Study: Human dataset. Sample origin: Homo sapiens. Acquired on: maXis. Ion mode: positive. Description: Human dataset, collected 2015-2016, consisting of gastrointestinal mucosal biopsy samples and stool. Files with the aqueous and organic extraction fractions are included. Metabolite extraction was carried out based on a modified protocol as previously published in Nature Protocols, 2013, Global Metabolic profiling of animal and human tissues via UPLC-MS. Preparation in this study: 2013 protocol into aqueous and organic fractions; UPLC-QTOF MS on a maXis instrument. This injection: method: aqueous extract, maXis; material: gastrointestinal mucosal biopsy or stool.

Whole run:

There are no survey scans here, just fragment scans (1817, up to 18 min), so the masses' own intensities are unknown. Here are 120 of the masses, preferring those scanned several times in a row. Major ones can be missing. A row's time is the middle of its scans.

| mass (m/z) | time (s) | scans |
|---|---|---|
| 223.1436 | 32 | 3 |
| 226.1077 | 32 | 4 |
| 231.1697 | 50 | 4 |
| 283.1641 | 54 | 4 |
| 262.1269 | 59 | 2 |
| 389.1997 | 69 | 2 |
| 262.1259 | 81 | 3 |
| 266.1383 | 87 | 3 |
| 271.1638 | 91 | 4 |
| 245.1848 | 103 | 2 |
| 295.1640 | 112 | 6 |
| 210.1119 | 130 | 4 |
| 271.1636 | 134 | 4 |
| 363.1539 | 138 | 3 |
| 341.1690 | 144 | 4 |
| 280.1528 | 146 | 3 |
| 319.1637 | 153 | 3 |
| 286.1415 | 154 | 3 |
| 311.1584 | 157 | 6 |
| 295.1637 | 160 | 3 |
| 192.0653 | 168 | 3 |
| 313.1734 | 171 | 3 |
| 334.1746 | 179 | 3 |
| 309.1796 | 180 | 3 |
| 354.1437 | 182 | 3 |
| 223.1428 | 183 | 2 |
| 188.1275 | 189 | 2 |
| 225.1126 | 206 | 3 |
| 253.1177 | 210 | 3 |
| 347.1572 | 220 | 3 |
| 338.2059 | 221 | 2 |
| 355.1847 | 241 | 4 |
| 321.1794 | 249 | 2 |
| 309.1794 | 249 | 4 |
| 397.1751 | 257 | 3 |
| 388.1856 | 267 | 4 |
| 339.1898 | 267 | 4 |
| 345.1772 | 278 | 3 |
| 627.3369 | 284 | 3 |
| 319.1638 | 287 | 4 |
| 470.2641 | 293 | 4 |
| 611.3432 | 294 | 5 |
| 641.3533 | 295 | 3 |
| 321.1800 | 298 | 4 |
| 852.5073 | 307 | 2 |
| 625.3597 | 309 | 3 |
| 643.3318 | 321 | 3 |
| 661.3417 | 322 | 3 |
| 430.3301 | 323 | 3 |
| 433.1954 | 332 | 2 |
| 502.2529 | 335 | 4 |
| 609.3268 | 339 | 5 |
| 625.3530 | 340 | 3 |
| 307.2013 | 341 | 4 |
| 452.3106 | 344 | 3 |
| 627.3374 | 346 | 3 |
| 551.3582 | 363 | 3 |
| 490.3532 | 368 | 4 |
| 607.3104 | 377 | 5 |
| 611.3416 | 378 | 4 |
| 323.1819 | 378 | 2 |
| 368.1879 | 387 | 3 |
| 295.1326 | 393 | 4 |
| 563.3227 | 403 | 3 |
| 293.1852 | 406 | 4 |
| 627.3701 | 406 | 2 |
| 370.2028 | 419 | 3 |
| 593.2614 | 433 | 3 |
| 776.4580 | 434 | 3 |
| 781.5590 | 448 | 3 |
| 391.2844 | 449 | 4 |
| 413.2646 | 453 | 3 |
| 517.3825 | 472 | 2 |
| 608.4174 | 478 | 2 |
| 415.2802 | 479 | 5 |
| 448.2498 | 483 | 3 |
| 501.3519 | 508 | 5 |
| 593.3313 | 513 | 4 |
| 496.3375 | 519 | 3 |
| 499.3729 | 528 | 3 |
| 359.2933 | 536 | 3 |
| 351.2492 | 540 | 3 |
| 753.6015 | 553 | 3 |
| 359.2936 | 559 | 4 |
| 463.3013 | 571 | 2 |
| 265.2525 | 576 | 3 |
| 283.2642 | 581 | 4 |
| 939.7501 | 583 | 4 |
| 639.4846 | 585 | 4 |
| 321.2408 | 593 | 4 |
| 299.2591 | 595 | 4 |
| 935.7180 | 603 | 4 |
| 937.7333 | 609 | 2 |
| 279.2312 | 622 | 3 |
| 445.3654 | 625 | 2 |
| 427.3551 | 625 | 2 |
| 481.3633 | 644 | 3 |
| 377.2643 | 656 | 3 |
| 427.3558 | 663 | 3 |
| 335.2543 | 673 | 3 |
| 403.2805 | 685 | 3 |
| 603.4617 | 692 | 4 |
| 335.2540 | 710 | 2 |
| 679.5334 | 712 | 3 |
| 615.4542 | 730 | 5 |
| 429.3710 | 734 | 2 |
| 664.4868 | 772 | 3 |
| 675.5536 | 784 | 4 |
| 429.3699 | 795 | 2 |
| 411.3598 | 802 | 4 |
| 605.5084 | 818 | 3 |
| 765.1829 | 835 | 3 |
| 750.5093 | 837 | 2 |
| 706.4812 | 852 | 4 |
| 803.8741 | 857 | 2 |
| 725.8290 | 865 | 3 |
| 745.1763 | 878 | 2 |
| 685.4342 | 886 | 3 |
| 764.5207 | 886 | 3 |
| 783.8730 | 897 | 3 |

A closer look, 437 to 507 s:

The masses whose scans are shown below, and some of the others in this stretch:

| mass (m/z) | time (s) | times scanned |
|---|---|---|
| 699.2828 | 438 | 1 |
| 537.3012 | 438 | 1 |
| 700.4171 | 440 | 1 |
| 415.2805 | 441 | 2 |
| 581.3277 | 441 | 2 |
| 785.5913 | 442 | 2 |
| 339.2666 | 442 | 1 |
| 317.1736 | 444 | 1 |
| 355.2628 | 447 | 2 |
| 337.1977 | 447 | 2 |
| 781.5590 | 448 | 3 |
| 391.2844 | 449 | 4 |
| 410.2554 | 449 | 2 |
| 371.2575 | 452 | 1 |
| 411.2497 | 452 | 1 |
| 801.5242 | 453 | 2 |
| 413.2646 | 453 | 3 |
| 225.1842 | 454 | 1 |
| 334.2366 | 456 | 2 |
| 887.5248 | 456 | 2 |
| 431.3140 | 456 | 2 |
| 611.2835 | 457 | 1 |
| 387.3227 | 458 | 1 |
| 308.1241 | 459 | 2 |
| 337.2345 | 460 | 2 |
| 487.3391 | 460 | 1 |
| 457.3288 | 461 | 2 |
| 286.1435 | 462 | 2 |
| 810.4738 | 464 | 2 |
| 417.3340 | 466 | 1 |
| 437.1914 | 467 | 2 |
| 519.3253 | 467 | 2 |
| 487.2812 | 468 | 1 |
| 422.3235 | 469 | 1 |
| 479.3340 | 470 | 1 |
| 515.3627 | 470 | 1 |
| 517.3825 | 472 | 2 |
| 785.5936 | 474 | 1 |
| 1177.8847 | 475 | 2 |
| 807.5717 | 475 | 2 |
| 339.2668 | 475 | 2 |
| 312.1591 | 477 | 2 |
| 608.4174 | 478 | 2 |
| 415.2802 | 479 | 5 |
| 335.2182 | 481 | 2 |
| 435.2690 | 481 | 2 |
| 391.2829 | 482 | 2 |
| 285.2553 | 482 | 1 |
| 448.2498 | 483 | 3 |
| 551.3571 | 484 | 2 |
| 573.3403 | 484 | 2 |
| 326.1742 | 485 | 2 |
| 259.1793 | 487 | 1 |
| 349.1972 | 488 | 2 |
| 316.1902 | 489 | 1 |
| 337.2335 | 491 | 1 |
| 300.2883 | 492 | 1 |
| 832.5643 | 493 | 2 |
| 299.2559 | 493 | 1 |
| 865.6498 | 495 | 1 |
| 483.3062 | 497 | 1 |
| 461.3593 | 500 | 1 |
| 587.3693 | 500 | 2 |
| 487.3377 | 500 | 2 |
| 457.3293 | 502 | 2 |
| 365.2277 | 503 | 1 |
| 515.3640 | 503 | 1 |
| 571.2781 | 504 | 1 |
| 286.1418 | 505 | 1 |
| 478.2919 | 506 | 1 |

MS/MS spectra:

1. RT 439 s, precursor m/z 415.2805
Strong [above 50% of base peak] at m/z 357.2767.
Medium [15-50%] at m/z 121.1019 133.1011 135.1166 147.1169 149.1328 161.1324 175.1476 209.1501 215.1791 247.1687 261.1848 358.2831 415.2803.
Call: Ion formula C24H40NaO4+; adduct and structure open. Class: Steroids and steroid derivatives.
Fragment ions: m/z 121.1019 C9H13+ | m/z 133.1011 C10H13+ | m/z 135.1166 C10H15+ | m/z 147.1169 C11H15+ | m/z 149.1328 C11H17+ | m/z 161.1324 C12H17+ | m/z 175.1476 C13H19+ | m/z 209.1501 C11H22NaO2+ | m/z 215.1791 C16H23+ | m/z 247.1687 C16H23O2+ (C8H17NaO2 lost) | m/z 261.1848 C17H25O2+ (C7H15NaO2 lost) | m/z 415.2803 C24H40NaO4+ precursor

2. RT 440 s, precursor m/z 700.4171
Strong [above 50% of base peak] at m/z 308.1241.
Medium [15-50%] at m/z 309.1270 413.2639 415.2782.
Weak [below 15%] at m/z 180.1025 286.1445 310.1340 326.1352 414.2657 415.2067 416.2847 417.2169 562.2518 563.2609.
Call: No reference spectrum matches. Candidate ion formulas, none certain: C36H63NO10P+ 0.13.

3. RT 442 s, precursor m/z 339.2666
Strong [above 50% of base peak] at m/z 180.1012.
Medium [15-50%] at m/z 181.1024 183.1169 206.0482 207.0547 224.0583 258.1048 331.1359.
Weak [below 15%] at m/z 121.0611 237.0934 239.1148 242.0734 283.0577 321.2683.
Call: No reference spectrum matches. No formula scored well.

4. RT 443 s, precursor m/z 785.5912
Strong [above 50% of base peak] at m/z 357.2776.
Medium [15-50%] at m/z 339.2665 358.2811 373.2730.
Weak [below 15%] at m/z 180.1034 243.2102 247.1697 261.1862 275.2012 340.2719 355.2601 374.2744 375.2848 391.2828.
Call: Ion formula C48H81O8+; adduct and structure open. Class: Steroids and steroid derivatives.
Fragment ions: m/z 243.2102 C18H27+ | m/z 247.1697 C16H23O2+ | m/z 261.1862 C17H25O2+ | m/z 275.2012 C18H27O2+ | m/z 339.2665 C24H35O+ | m/z 357.2776 C24H37O2+ | m/z 373.2730 C24H37O3+ | m/z 391.2828 C24H39O4+

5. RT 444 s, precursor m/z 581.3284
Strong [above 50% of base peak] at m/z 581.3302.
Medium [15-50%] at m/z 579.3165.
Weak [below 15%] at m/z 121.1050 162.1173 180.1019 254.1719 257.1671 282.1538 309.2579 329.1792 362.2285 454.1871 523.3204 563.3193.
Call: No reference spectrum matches. No formula scored well. Precursor loses H2O to 563.3193.

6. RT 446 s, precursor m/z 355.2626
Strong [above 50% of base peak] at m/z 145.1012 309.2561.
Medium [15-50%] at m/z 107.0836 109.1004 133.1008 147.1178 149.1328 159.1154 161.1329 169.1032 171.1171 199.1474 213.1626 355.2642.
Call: Ion formula C24H35O2+; adduct and structure open. Class: Steroids and steroid derivatives. Possibly formed in the source.
Fragment ions: m/z 109.1004 C8H13+ | m/z 133.1008 C10H13+ | m/z 145.1012 C11H13+ | m/z 147.1178 C11H15+ | m/z 149.1328 C11H17+ | m/z 161.1329 C12H17+ (C12H18O2 lost) | m/z 171.1171 C13H15+ (C11H20O2 lost) | m/z 199.1474 C15H19+ (C9H16O2 lost) | m/z 213.1626 C16H21+ (C8H14O2 lost) | m/z 309.2561 C23H33+ (CH2O2 lost) | m/z 355.2642 C24H35O2+ precursor

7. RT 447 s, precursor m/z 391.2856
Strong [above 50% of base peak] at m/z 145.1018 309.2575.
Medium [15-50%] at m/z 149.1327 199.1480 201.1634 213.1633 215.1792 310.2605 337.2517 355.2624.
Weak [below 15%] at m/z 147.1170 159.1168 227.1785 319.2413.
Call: Neutral formula C24H38O4 ([M+H]+); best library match 12-Ketolithocholic acid, SMILES CC(CCC(=O)O)C1CCC2C3CCC4CC(O)CCC4(C)C3CC(=O)C12C. (Lipids and lipid-like molecules > Steroids and steroid derivatives).
Fragment ions: m/z 145.1018 C11H13+ | m/z 147.1170 C11H15+ | m/z 149.1327 C11H17+ | m/z 159.1168 C12H15+ | m/z 199.1480 C15H19+ (C9H20O4 lost) | m/z 201.1634 C15H21+ (C9H18O4 lost) | m/z 213.1633 C16H21+ (C8H18O4 lost) | m/z 215.1792 C16H23+ (C8H16O4 lost) | m/z 227.1785 C17H23+ (C7H16O4 lost) | m/z 309.2575 C23H33+ | m/z 319.2413 C24H31+ | m/z 337.2517 C24H33O+ (3 H2O lost) | m/z 355.2624 C24H35O2+ (2 H2O lost)

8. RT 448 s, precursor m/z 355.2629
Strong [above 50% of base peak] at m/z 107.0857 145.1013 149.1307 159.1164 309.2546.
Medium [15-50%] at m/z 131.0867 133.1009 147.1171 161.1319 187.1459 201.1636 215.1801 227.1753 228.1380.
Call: Appears at about the same time as scan 7, and together they fit one molecule, C24H38O4, as [M+H]+ there and [M+H-2H2O]+ here. That would make the ion C24H35O2+.

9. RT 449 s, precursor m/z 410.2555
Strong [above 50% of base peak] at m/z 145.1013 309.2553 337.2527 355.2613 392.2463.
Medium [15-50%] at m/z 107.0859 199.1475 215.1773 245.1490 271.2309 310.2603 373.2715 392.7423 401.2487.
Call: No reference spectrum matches. No formula scored well. Precursor loses H2O to 392.2463. Small ions: 145.1013 C11H13+, 107.0859 C8H11+.

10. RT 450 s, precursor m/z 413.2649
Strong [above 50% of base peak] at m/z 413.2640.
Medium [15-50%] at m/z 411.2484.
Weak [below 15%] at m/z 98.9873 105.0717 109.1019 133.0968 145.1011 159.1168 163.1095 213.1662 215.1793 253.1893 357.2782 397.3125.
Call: Appears at about the same time as scan 7, and together they fit one molecule, C24H38O4, as [M+H]+ there and [M+Na]+ here. That would make the ion C24H38NaO4+.

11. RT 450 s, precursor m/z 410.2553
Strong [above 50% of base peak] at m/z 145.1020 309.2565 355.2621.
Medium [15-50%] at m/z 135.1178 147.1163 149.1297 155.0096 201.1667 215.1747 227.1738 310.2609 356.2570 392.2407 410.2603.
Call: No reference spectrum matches. No formula scored well. Small ions: 147.1163 C11H15+, 145.1020 C11H13+, 135.1178 C10H15+.

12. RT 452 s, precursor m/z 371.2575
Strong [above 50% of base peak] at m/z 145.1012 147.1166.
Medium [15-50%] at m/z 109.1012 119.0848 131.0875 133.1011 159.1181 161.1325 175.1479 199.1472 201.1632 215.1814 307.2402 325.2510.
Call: Ion formula C24H35O3+; adduct and structure open. Class: Steroids and steroid derivatives.
Fragment ions: m/z 109.1012 C8H13+ | m/z 119.0848 C9H11+ | m/z 133.1011 C10H13+ | m/z 145.1012 C11H13+ | m/z 147.1166 C11H15+ | m/z 161.1325 C12H17+ | m/z 175.1479 C13H19+ (C11H16O3 lost) | m/z 199.1472 C15H19+ (C9H16O3 lost) | m/z 201.1632 C15H21+ (C9H14O3 lost) | m/z 307.2402 C23H31+ (CH2O2 + H2O lost) | m/z 325.2510 C23H33O+ (CH2O2 lost)

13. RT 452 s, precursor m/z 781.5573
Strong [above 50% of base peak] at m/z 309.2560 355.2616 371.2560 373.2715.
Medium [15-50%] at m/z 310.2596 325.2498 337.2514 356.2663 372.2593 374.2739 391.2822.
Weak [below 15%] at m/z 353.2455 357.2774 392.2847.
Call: Elutes with scan 7, and together they fit one molecule, C24H38O4, as [M+H]+ there and [2M+H]+ here. That would make the ion C48H77O8+.
Fragment ions: m/z 309.2560 C23H33+ | m/z 337.2514 C24H33O+ | m/z 353.2455 C24H33O2+ | m/z 355.2616 C24H35O2+ | m/z 357.2774 C24H37O2+ | m/z 371.2560 C24H35O3+ | m/z 373.2715 C24H37O3+ | m/z 391.2822 C24H39O4+

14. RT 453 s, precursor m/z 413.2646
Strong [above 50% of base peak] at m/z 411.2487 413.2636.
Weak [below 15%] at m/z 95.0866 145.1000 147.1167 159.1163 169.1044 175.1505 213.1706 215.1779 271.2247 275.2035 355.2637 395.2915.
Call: Appears at about the same time as scan 7, and the two masses fit one molecule, C24H38O4, as [M+H]+ there and [M+Na]+ here. That would make the ion C24H38NaO4+.

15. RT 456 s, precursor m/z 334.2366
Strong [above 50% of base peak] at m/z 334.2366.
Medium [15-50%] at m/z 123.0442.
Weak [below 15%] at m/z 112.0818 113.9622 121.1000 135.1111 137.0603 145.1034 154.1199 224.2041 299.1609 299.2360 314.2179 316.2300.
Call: Ion formula C20H32NO3+; adduct and structure open.

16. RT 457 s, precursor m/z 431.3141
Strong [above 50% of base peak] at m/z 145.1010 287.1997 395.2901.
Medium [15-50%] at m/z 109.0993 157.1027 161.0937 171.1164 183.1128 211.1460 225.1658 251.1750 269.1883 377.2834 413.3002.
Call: Ion formula C27H43O4+; adduct and structure open. This scan alone may not settle the call.

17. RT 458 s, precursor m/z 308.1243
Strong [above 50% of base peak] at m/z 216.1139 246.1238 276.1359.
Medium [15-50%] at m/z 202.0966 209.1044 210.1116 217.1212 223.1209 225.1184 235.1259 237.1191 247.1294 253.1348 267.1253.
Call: Likely Piperine, O=C(C=CC=Cc1ccc2c(c1)OCO2)N1CCCCC1 (C17H19NO3, [M+Na]+). Class: Benzodioxoles. Another ion of the same compound would help confirm this.
Fragment ions: m/z 202.0966 C11H15NaO2+• | m/z 209.1044 C11H15NO3+• | m/z 210.1116 C11H16NO3+ (C6H3Na lost) | m/z 216.1139 C14H16O2+• | m/z 223.1209 C12H17NO3+• | m/z 246.1238 C16H17NNa+ (CH2O3 lost) | m/z 267.1253 C17H17NO2+•

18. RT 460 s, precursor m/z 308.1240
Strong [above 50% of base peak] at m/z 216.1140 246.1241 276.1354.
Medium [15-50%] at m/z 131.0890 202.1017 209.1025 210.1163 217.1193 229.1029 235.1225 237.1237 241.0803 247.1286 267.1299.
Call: Ion formula C17H19NNaO3+; adduct and structure open. Another ion of the same compound would help confirm this.

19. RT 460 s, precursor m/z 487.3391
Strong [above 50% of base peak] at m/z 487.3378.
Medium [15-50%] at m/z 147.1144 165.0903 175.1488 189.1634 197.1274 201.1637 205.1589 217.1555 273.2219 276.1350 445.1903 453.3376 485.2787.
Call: Ion formula C30H47O5+; adduct and structure open. Some main peaks are unassigned, so the spectrum may be mixed.

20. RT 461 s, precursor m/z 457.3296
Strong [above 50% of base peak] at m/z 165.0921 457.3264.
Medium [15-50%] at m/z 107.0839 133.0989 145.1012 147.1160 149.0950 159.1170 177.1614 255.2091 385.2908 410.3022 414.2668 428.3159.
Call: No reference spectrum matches. No formula scored well. Small ions: 159.1170 C12H15+, 147.1160 C11H15+, 145.1012 C11H13+.

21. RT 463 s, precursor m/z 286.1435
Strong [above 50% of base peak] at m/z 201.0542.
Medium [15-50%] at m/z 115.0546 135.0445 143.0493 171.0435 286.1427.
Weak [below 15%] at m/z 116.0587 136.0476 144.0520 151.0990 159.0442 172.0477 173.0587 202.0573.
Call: Appears at about the same time as scan 17, and together they fit one molecule, C17H19NO3, as [M+Na]+ there and [M+H]+ here. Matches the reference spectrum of Piperine. Formula C17H19NO3, ion [M+H]+, structure C(=CC=Cc1ccc2c(c1)OCO2)C(=O)N1CCCCC1. Class: Alkaloids and derivatives.
Fragment ions: m/z 115.0546 C9H7+ (C8H13NO3 lost) | m/z 135.0445 C8H7O2+ (C9H13NO lost) | m/z 143.0493 C10H7O+ (C7H13NO2 lost) | m/z 159.0442 C10H7O2+ (C7H13NO lost) | m/z 171.0435 C11H7O2+ (C6H13NO lost) | m/z 173.0587 C11H9O2+ (C6H11NO lost) | m/z 201.0542 C12H9O3+ (C5H11N lost) | m/z 286.1427 C17H20NO3+ precursor

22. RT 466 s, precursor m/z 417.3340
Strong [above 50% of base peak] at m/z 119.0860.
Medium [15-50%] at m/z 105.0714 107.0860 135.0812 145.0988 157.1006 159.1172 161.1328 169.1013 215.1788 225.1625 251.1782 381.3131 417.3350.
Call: Ion formula C27H45O3+; adduct and structure open.
Fragment ions: m/z 107.0860 C8H11+ | m/z 119.0860 C9H11+ | m/z 135.0812 C9H11O+ | m/z 157.1006 C12H13+ | m/z 159.1172 C12H15+ | m/z 161.1328 C12H17+ | m/z 169.1013 C13H13+ | m/z 215.1788 C16H23+ | m/z 225.1625 C17H21+ | m/z 381.3131 C27H41O+ (2 H2O lost) | m/z 417.3350 C27H45O3+ precursor
Structure candidates, most likely first: Calcitriol, C=C1C(=CC=C2CCCC3(C)C2CCC3C(C)CCCC(C)(C)O)CC(O)CC1O as [M+H]+ 0.17 | CC(CO)CCCC(C)C1CCC2C3C(O)C=C4CC(O)CCC4(C)C3CC(O)C12C as [M+H-H2O]+ 0.06 | Secalciferol, C=C1CCC(O)CC1=CC=C1CCCC2(C)C1CCC2C(C)CCC(O)C(C)(C)O as [M+H]+ 0.05 | astropectenol B, CC(C)CCCC(C)C1CC2(O)OOC3CC4CC(O)CCC4(C)C4CCC1(C)C2C34 as [M+H-H2O]+ 0.03 | 3alpha,12alpha,25-Trihydroxy-5beta-cholestan-7-one, CC(CCCC(C)(C)O)C1CCC2C3C(=O)CC4CC(O)CCC4(C)C3CC(O)C12C as [M+H-H2O]+ 0.03 | not listed 0.66

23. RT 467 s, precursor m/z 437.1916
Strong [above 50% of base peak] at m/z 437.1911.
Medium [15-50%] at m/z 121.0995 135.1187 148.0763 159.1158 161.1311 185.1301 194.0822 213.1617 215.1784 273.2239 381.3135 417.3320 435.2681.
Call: Tentative composition C24H30NaO6+.

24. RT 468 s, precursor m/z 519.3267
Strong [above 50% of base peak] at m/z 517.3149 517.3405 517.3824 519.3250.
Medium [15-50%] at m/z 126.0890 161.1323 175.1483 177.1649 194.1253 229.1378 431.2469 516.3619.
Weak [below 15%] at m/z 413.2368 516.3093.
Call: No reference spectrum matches. No formula scored well. Small ions: 161.1323 C12H17+.

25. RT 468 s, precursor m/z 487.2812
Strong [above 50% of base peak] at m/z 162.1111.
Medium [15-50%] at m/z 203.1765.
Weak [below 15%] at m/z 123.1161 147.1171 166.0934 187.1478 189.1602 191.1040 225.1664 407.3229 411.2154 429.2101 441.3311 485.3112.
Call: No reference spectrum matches. No formula scored well. Small ions: 147.1171 C11H15+, 123.1161 C9H15+.

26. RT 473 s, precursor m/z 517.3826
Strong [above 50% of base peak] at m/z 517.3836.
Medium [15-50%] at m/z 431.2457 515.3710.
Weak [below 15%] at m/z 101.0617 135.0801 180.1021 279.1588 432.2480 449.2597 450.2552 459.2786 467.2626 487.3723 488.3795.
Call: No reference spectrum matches. No formula scored well. Precursor loses CH2O to 487.3723.

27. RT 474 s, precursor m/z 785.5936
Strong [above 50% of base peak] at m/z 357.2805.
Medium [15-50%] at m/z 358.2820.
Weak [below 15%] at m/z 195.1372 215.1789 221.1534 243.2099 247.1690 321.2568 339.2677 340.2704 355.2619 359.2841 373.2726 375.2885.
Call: Ion formula C48H81O8+; adduct and structure open. Class: Steroids and steroid derivatives.
Fragment ions: m/z 215.1789 C16H23+ | m/z 339.2677 C24H35O+ | m/z 355.2619 C24H35O2+ | m/z 357.2805 C24H37O2+ | m/z 375.2885 C24H39O3+

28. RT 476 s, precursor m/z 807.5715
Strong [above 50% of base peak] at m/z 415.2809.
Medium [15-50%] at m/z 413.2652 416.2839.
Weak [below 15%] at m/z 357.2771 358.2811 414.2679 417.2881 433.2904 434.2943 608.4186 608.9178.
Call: Ion formula C48H80NaO8+; adduct and structure open. Class: Steroids and steroid derivatives.
Fragment ions: m/z 413.2652 C24H38NaO4+ | m/z 415.2809 C24H40NaO4+

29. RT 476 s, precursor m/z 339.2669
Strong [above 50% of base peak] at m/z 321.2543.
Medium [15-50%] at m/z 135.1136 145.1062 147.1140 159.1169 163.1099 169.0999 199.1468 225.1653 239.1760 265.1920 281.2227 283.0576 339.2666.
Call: Tentative composition C24H35O+. This scan alone may not settle the call. Some main peaks are unassigned, so the spectrum may be mixed.

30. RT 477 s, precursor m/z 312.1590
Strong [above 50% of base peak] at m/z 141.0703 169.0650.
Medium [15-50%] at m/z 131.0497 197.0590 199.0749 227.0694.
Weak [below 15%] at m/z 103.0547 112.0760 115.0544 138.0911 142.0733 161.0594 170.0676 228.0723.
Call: Ion formula C19H22NO3+; adduct and structure open. Class: Benzodioxoles.
Fragment ions: m/z 103.0547 C8H7+ | m/z 112.0760 C6H10NO+ | m/z 115.0544 C9H7+ (C10H15NO3 lost) | m/z 131.0497 C9H7O+ (C10H15NO2 lost) | m/z 138.0911 C8H12NO+ (C11H10O2 lost) | m/z 141.0703 C11H9+ (C8H13NO3 lost) | m/z 161.0594 C10H9O2+ (C9H13NO lost) | m/z 169.0650 C12H9O+ (C7H13NO2 lost) | m/z 197.0590 C13H9O2+ (C6H13NO lost) | m/z 199.0749 C13H11O2+ (C6H11NO lost) | m/z 227.0694 C14H11O3+ (C5H11N lost)

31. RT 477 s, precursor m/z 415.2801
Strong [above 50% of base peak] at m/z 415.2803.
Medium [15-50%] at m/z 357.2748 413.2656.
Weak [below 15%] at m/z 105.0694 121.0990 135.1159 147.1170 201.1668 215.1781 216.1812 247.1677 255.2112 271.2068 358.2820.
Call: Ion formula C24H40NaO4+; adduct and structure open. Class: Steroids and steroid derivatives.
Fragment ions: m/z 105.0694 C8H9+ | m/z 135.1159 C10H15+ | m/z 147.1170 C11H15+ | m/z 255.2112 C19H27+ | m/z 271.2068 C19H27O+ | m/z 357.2748 C22H38NaO2+ (C2H2O2 lost) | m/z 415.2803 C24H40NaO4+ precursor

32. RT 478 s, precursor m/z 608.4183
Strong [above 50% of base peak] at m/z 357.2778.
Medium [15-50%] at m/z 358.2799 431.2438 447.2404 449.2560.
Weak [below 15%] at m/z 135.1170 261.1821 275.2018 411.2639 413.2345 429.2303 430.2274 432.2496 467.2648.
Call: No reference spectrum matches. No formula scored well. Small ions: 135.1170 C10H15+.

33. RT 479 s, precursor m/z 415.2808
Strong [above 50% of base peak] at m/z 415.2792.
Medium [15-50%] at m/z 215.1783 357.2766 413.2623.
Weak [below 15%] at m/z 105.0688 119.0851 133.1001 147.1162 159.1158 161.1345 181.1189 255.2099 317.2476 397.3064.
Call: Ion formula C24H40NaO4+; adduct and structure open. Class: Steroids and steroid derivatives.
Fragment ions: m/z 105.0688 C8H9+ | m/z 119.0851 C9H11+ | m/z 133.1001 C10H13+ | m/z 147.1162 C11H15+ | m/z 159.1158 C12H15+ | m/z 181.1189 C9H18NaO2+ | m/z 215.1783 C16H23+ | m/z 255.2099 C19H27+ | m/z 317.2476 C21H33O2+ (C3H7NaO2 lost) | m/z 415.2792 C24H40NaO4+ precursor

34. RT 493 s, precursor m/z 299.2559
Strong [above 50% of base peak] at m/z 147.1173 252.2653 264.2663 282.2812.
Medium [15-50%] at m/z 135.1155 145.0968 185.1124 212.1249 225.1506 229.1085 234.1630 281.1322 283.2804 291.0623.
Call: Tentative composition C18H35O3+. This scan alone may not settle the call. Some main peaks are unassigned, so the spectrum may be mixed.

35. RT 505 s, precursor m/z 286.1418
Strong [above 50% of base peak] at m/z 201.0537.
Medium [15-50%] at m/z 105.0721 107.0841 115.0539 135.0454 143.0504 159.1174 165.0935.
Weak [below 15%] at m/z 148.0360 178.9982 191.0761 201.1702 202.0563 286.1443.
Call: Tentative composition C17H20NO3+. This scan alone may not settle the call.

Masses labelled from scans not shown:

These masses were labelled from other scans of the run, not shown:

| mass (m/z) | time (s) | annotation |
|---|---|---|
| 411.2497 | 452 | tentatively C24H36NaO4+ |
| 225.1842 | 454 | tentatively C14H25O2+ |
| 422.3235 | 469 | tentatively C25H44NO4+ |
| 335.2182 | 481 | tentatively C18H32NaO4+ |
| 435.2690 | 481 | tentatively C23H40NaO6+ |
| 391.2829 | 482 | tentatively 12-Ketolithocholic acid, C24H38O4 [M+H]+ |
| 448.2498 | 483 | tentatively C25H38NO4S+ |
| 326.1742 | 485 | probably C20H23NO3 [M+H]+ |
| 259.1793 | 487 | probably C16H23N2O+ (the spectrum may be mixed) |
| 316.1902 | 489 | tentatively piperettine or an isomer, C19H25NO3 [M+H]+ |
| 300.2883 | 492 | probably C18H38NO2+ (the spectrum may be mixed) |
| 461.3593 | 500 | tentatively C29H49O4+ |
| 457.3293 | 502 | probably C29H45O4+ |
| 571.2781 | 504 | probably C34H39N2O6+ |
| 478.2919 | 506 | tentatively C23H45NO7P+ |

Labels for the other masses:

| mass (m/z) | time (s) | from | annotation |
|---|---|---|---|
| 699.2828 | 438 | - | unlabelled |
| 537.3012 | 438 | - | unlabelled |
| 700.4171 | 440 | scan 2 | unlabelled |
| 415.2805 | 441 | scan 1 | C24H40NaO4+ |
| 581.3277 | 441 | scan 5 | unlabelled |
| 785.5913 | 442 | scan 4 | C48H81O8+ |
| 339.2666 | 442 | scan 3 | unlabelled |
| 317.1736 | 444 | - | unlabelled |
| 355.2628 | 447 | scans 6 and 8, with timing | probably [M+H-2H2O]+ of the molecule that gives 391.2844 (putatively 12-Ketolithocholic acid) |
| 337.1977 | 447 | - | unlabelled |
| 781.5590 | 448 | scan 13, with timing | probably [2M+H]+ of the molecule that gives 391.2844 (putatively 12-Ketolithocholic acid) |
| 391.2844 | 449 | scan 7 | putatively 12-Ketolithocholic acid, C24H38O4 [M+H]+ |
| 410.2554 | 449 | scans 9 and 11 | unlabelled |
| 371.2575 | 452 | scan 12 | C24H35O3+ |
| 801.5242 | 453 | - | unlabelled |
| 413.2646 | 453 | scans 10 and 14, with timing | probably [M+Na]+ of the molecule that gives 391.2844 (putatively 12-Ketolithocholic acid) |
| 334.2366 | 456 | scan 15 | probably C20H32NO3+ |
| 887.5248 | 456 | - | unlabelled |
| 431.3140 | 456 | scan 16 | probably C27H43O4+ |
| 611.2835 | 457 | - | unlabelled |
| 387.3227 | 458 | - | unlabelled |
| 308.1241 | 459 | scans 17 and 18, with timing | probably [M+Na]+ of the molecule that gives 286.1435 (putatively Piperine) |
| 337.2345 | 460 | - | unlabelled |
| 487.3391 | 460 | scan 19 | probably C30H47O5+ (the spectrum may be mixed) |
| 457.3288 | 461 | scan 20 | unlabelled |
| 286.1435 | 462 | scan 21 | putatively Piperine, C17H19NO3 [M+H]+ |
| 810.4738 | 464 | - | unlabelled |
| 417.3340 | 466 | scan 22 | C27H45O3+ |
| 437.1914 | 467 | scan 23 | tentatively C24H30NaO6+ |
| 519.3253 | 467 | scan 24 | unlabelled |
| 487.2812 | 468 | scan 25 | unlabelled |
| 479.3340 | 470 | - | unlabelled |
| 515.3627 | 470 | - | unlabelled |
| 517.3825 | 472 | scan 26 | unlabelled |
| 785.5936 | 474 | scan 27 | C48H81O8+ |
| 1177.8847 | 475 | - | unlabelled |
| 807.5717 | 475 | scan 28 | C48H80NaO8+ |
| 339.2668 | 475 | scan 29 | tentatively C24H35O+ (the spectrum may be mixed) |
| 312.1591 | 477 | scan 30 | C19H22NO3+ |
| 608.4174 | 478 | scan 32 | unlabelled |
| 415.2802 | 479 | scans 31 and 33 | C24H40NaO4+ |
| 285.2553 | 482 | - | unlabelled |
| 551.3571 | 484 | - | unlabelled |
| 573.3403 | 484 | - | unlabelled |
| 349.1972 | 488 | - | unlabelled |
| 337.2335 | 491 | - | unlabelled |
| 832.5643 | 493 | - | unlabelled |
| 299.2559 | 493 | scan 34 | tentatively C18H35O3+ (the spectrum may be mixed) |
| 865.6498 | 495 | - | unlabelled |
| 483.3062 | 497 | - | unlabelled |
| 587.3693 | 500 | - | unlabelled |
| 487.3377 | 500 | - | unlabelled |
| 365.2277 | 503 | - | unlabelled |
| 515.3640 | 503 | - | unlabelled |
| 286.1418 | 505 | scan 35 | tentatively C17H20NO3+ |

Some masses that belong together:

- At 449 s, 4 masses probably come from one molecule, putatively 12-Ketolithocholic acid (C24H38O4): 391.2844 [M+H]+, 413.2646 [M+Na]+, 355.2628 [M+H-2H2O]+ and 781.5590 [2M+H]+.
- At 462 s, 2 masses probably come from one molecule, putatively Piperine (C17H19NO3): 286.1435 [M+H]+ and 308.1241 [M+Na]+.